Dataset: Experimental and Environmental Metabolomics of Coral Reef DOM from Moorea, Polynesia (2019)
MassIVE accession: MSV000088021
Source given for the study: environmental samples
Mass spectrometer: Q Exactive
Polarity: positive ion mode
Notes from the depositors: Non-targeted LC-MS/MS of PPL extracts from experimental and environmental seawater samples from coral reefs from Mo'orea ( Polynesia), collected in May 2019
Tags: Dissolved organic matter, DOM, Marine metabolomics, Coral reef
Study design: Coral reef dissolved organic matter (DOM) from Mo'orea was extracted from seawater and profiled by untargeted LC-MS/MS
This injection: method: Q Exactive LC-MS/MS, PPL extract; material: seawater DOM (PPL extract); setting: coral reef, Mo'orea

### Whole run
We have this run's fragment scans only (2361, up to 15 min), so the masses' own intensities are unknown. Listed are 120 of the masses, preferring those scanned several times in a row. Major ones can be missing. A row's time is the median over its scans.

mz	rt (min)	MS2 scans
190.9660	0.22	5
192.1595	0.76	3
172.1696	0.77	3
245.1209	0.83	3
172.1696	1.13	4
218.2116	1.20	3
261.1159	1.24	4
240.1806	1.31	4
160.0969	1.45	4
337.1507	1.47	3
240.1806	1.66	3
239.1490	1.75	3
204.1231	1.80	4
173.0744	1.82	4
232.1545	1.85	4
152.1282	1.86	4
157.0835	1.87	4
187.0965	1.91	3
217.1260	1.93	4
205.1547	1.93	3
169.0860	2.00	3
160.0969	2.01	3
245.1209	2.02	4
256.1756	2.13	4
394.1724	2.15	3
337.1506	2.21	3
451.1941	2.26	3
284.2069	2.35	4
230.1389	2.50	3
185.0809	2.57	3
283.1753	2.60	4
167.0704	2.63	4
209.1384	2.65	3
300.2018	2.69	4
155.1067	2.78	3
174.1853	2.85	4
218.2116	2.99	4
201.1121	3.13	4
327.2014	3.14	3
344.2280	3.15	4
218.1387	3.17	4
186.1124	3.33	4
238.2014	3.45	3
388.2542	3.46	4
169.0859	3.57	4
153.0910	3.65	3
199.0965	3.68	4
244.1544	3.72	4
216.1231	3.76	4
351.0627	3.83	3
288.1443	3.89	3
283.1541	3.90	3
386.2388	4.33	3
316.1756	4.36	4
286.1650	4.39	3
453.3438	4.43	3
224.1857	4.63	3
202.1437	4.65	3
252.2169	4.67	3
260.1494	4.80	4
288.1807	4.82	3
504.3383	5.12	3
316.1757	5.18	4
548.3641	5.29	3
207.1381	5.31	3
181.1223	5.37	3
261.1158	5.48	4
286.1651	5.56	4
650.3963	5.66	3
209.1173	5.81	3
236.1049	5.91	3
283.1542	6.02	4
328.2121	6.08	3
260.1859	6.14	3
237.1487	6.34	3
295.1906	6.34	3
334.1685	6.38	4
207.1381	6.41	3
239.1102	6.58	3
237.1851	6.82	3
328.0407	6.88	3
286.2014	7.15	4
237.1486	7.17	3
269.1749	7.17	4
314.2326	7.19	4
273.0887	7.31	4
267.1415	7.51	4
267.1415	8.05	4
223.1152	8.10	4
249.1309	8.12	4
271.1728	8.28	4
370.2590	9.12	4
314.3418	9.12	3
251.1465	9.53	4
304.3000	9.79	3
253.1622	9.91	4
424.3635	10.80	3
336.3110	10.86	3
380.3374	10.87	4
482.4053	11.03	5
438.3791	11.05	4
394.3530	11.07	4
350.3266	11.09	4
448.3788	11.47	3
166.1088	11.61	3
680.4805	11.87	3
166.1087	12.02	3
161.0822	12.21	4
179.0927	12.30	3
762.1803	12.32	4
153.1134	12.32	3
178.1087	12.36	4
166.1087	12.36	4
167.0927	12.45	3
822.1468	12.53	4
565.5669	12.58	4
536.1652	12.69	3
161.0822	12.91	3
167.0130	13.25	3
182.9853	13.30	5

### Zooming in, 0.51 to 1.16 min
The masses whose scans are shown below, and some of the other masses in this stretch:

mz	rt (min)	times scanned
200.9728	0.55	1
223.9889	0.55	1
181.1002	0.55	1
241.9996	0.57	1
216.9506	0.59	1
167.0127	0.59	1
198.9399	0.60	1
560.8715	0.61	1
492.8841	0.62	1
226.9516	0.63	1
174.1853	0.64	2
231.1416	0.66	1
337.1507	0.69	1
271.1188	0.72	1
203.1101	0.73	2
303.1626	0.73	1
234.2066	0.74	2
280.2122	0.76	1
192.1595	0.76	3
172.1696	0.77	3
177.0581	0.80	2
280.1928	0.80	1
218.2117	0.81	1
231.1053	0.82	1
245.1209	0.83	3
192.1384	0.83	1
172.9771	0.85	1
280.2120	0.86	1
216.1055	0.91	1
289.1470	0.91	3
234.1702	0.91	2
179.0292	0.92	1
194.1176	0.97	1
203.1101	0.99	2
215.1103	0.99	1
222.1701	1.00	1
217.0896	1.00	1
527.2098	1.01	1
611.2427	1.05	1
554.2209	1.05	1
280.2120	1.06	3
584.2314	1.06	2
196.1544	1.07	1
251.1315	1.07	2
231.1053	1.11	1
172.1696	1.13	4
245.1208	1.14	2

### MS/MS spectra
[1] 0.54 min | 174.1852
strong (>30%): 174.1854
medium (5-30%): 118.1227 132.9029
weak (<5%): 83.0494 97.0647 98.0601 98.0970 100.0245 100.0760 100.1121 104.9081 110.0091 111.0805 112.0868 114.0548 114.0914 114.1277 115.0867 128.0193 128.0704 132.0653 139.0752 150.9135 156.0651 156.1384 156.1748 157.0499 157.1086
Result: C10H24NO+; most likely C10H23NO as [M+H]+. No structure assigned.

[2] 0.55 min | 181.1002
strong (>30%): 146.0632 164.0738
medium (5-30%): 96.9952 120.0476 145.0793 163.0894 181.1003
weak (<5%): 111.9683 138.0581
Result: C6H17N2O2S+; most likely C6H16N2O2S as [M+H]+. No structure assigned.
Peak formulas, by exact mass: 120.0476 C4H10NOS+; 138.0581 C4H12NO2S+; 145.0793 C6H13N2S+; 146.0632 C6H12NOS+; 163.0894 C6H15N2OS+; 164.0738 C6H14NO2S+; 181.1003 C6H17N2O2S+ precursor

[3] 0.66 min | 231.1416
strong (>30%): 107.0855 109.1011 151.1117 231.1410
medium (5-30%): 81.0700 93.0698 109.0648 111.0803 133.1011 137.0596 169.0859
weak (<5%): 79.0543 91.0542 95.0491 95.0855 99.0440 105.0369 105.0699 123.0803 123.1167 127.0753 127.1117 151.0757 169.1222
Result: Composition C12H23O2S+; not identified further. This scan alone may not settle the call.
Peak formulas, by exact mass: 81.0700 C6H9+; 93.0698 C7H9+; 99.0440 C5H7O2+; 107.0855 C8H11+; 109.0648 C7H9O+; 109.1011 C8H13+; 111.0803 C7H11O+; 123.1167 C9H15+; 133.1011 C10H13+; 151.1117 C10H15O+; 169.1222 C10H17O2+; 231.1410 C12H23O2S+ precursor

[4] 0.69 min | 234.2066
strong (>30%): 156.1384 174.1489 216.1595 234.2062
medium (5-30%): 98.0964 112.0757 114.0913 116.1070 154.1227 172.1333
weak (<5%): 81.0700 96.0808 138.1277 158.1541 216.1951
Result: Composition C12H28NO3+; not identified further. This scan alone may not settle the call.
Peak formulas, by exact mass: 98.0964 C6H12N+; 112.0757 C6H10NO+; 114.0913 C6H12NO+; 116.1070 C6H14NO+; 154.1227 C9H16NO+; 156.1384 C9H18NO+; 172.1333 C9H18NO2+; 174.1489 C9H20NO2+; 234.2062 C12H28NO3+ precursor

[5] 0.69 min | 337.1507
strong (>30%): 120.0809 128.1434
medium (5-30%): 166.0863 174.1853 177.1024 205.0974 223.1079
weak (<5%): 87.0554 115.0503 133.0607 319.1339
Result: C15H21N4O5+; most likely C15H20N4O5 as [M+H]+. No structure assigned. Likely class: Polypeptides.
Peak formulas, by exact mass: 115.0503 C4H7N2O2+; 120.0809 C8H10N+; 166.0863 C9H12NO2+; 177.1024 C10H13N2O+; 205.0974 C11H13N2O2+; 223.1079 C11H15N2O3+
Candidates for C15H20N4O5 [M+H]+, with the chance of each: NCC(=O)NCC(=O)NCC(=O)NC(Cc1ccccc1)C(=O)O (in silico) (22%); other (78%)

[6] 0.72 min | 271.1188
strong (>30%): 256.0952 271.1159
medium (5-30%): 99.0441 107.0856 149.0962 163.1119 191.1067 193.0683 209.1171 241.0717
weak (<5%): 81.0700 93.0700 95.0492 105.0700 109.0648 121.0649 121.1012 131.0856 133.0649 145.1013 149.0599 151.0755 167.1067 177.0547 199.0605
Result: By mass alone: 163.1119 C11H15O+, 149.0962 C10H13O+, 107.0856 C8H11+, 99.0441 C5H7O2+. Tentative formulas, best first: C14H15N4O2+, score 0.49. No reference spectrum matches.

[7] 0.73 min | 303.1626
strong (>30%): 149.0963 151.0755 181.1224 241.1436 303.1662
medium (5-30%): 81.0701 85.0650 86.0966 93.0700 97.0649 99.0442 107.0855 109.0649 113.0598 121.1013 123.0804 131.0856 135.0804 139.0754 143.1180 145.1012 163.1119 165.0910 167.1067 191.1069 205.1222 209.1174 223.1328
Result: By mass alone: 145.1012 C11H13+, 143.1180 C7H15N2O+, 139.0754 C8H11O2+, 131.0856 C10H11+, 123.0804 C8H11O+, 121.1013 C9H13+, 113.0598 C6H9O2+, 109.0649 C7H9O+, 107.0855 C8H11+, 99.0442 C5H7O2+, 97.0649 C6H9O+, 93.0700 C7H9+, 86.0966 C5H12N+, 85.0650 C5H9O+, 81.0701 C6H9+. No formula scored well. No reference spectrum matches.

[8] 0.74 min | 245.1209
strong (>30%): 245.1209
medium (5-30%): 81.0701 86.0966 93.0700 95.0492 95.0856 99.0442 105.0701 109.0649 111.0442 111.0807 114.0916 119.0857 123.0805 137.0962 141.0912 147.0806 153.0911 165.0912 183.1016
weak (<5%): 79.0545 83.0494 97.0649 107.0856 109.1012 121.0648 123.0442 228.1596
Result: By mass alone: 153.0911 C9H13O2+, 141.0912 C8H13O2+, 137.0962 C9H13O+, 123.0805 C8H11O+, 111.0807 C7H11O+, 111.0442 C6H7O2+, 109.1012 C8H13+, 109.0649 C7H9O+, 107.0856 C8H11+, 99.0442 C5H7O2+, 97.0649 C6H9O+, 95.0856 C7H11+, 95.0492 C6H7O+, 93.0700 C7H9+, 83.0494 C5H7O+, 81.0701 C6H9+, 79.0545 C6H7+. No formula scored well. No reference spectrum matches.

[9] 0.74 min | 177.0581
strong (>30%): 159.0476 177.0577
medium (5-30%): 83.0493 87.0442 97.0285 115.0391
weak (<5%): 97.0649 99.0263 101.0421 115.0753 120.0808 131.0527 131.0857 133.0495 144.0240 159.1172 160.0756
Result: Best ion formula, uncertain: C7H13O3S+.
Peak formulas, by exact mass: 83.0493 C5H7O+; 87.0442 C4H7O2+; 97.0285 C5H5O2+; 115.0391 C5H7O3+; 159.0476 C7H11O2S+; 177.0577 C7H13O3S+ precursor

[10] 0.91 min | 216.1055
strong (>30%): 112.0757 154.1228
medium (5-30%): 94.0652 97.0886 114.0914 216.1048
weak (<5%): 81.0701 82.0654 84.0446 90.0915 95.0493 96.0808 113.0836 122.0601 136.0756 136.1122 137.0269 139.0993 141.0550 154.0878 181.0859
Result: C10H18NO2S+; most likely C10H17NO2S as [M+H]+. No structure assigned.
Peak formulas, by exact mass: 94.0652 C6H8N+; 112.0757 C6H10NO+; 114.0914 C6H12NO+; 136.1122 C9H14N+; 154.1228 C9H16NO+; 216.1048 C10H18NO2S+ precursor

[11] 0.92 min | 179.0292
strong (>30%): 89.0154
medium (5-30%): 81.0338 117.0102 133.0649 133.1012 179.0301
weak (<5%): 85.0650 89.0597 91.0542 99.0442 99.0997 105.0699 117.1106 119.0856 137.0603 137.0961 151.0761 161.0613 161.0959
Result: Tentative formulas, best first: C6H12O2PS+, score 0.23. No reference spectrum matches.

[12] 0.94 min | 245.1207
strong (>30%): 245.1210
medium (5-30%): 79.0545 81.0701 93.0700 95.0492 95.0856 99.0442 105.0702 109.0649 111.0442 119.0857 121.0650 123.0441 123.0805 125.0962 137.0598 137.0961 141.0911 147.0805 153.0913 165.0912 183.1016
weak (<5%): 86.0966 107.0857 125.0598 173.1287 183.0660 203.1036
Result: Level 4: C12H21O3S+.
Peak formulas, by exact mass: 79.0545 C6H7+; 81.0701 C6H9+; 93.0700 C7H9+; 95.0492 C6H7O+; 95.0856 C7H11+; 99.0442 C5H7O2+; 105.0702 C8H9+; 107.0857 C8H11+; 109.0649 C7H9O+; 111.0442 C6H7O2+; 119.0857 C9H11+; 121.0650 C8H9O+; 123.0441 C7H7O2+; 123.0805 C8H11O+; 125.0598 C7H9O2+; 125.0962 C8H13O+; 137.0598 C8H9O2+; 137.0961 C9H13O+; 141.0911 C8H13O2+; 147.0805 C10H11O+; 153.0913 C9H13O2+; 165.0912 C10H13O2+; 183.1016 C10H15O3+; 245.1210 C12H21O3S+ precursor

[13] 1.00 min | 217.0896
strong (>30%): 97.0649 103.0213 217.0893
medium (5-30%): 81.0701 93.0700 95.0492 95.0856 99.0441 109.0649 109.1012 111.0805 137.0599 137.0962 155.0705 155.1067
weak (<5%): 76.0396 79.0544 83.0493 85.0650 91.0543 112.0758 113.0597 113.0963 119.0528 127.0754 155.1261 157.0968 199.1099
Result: Tentative formulas, best first: C10H17O3S+, score 0.71. If C10H17O3S+: assigned product ions: 155.1067 C9H15O2+, 155.0705 C8H11O3+, 137.0962 C9H13O+, 137.0599 C8H9O2+, 127.0754 C7H11O2+, 113.0597 C6H9O2+, 111.0805 C7H11O+, 109.1012 C8H13+, 109.0649 C7H9O+, 103.0213 C4H7OS+, 99.0441 C5H7O2+, 97.0649 C6H9O+, 95.0856 C7H11+, 95.0492 C6H7O+, 93.0700 C7H9+, 81.0701 C6H9+. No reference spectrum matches.

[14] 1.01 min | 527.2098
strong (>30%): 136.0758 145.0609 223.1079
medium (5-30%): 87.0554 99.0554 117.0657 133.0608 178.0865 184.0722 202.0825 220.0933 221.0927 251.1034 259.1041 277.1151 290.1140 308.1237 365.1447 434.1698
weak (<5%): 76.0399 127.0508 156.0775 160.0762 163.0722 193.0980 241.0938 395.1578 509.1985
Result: Best ion formula, uncertain: C21H31N6O10+.
Peak formulas, by exact mass: 87.0554 C3H7N2O+; 99.0554 C4H7N2O+; 117.0657 C4H9N2O2+; 133.0608 C4H9N2O3+; 136.0758 C8H10NO+; 145.0609 C5H9N2O3+; 156.0775 C6H10N3O2+; 160.0762 C10H10NO+; 178.0865 C10H12NO2+; 202.0825 C7H12N3O4+; 220.0933 C7H14N3O5+; 221.0927 C11H13N2O3+; 223.1079 C11H15N2O3+; 241.0938 C9H13N4O4+; 259.1041 C9H15N4O5+; 277.1151 C9H17N4O6+; 290.1140 C14H16N3O4+; 308.1237 C14H18N3O5+; 509.1985 C21H29N6O9+

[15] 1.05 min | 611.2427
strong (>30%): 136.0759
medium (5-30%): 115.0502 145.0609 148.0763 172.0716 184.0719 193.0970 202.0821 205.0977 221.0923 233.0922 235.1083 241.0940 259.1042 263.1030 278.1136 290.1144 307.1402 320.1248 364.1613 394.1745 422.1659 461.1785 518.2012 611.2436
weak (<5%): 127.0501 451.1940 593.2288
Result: By mass alone: 172.0716 C6H10N3O3+, 145.0609 C5H9N2O3+, 136.0759 C8H10NO+, 115.0502 C4H7N2O2+. No formula scored well. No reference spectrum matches.

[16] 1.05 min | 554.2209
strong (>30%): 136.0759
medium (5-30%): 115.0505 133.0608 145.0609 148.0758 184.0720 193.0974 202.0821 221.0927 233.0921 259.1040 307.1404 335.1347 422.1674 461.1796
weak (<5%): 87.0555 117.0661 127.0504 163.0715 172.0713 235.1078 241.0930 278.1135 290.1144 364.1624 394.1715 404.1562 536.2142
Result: C22H32N7O10+; most likely C22H31N7O10 as [M+H]+. No structure assigned.
Peak formulas, by exact mass: 115.0505 C4H7N2O2+; 127.0504 C5H7N2O2+; 133.0608 C4H9N2O3+; 136.0759 C8H10NO+; 145.0609 C5H9N2O3+; 148.0758 C9H10NO+; 163.0715 C5H11N2O4+; 172.0713 C6H10N3O3+; 184.0720 C7H10N3O3+; 193.0974 C10H13N2O2+; 202.0821 C7H12N3O4+; 221.0927 C11H13N2O3+; 233.0921 C12H13N2O3+; 235.1078 C12H15N2O3+; 259.1040 C9H15N4O5+; 307.1404 C14H19N4O4+; 364.1624 C16H22N5O5+; 422.1674 C18H24N5O7+; 461.1796 C20H25N6O7+

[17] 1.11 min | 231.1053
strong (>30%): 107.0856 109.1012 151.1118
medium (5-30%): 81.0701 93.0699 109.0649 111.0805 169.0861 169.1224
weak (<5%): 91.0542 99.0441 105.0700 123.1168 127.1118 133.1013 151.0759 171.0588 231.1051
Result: Best ion formula, uncertain: C11H19O3S+.
Peak formulas, by exact mass: 81.0701 C6H9+; 93.0699 C7H9+; 99.0441 C5H7O2+; 107.0856 C8H11+; 109.0649 C7H9O+; 109.1012 C8H13+; 111.0805 C7H11O+; 127.1118 C8H15O+; 133.1013 C10H13+; 151.1118 C10H15O+; 169.0861 C9H13O3+; 169.1224 C10H17O2+; 231.1051 C11H19O3S+ precursor

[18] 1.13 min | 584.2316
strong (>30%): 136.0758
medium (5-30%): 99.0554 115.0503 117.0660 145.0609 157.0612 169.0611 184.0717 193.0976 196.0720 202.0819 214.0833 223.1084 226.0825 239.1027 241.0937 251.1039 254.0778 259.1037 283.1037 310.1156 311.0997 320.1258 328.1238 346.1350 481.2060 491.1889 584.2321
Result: Best ion formula, uncertain: C23H34N7O11+.
Peak formulas, by exact mass: 99.0554 C4H7N2O+; 115.0503 C4H7N2O2+; 117.0660 C4H9N2O2+; 136.0758 C8H10NO+; 145.0609 C5H9N2O3+; 157.0612 C6H9N2O3+; 169.0611 C7H9N2O3+; 184.0717 C7H10N3O3+; 193.0976 C10H13N2O2+; 196.0720 C8H10N3O3+; 202.0819 C7H12N3O4+; 223.1084 C11H15N2O3+; 226.0825 C9H12N3O4+; 239.1027 C11H15N2O4+; 241.0937 C9H13N4O4+; 251.1039 C13H11N6+; 259.1037 C9H15N4O5+; 283.1037 C11H15N4O5+; 310.1156 C12H16N5O5+; 311.0997 C12H15N4O6+; 320.1258 C16H14N7O+; 328.1238 C11H22NO10+; 491.1889 C21H27N6O8+; 584.2321 C23H34N7O11+ precursor

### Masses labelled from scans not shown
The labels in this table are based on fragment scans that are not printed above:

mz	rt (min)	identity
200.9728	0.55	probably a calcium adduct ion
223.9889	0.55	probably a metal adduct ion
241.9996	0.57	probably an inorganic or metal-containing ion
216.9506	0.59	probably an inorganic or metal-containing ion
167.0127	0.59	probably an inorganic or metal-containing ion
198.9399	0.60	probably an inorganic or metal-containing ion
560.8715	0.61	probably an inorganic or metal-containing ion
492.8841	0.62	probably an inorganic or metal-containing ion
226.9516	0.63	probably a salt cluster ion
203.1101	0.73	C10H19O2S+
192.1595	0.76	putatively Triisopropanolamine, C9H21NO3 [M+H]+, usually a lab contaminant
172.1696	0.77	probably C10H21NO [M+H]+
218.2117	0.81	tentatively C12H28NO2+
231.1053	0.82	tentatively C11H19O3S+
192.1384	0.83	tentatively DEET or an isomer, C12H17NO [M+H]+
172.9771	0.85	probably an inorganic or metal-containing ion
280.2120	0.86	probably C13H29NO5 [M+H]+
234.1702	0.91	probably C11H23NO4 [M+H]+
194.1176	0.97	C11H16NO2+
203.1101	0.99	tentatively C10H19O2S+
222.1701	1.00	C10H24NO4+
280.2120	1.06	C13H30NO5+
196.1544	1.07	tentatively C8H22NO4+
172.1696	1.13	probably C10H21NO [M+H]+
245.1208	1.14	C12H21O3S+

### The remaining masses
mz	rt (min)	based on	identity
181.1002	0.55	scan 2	probably C6H16N2O2S [M+H]+
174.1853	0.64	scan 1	probably C10H23NO [M+H]+
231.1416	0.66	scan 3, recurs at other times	probably C12H23O2S+ (perhaps background, or a peak's tail)
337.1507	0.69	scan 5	probably C15H20N4O5 [M+H]+
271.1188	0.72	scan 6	unassigned
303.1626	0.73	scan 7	unassigned
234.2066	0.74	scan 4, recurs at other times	probably C12H28NO3+ (perhaps background, or a peak's tail)
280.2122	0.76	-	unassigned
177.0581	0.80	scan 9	tentatively C7H13O3S+
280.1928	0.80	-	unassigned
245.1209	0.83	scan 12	C12H21O3S+
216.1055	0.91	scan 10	probably C10H17NO2S [M+H]+
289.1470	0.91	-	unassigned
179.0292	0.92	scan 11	unassigned
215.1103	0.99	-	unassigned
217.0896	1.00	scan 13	unassigned
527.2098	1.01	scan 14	tentatively C21H31N6O10+
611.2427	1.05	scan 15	unassigned
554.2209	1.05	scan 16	probably C22H31N7O10 [M+H]+
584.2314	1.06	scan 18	tentatively C23H34N7O11+
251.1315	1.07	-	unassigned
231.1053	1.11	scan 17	tentatively C11H19O3S+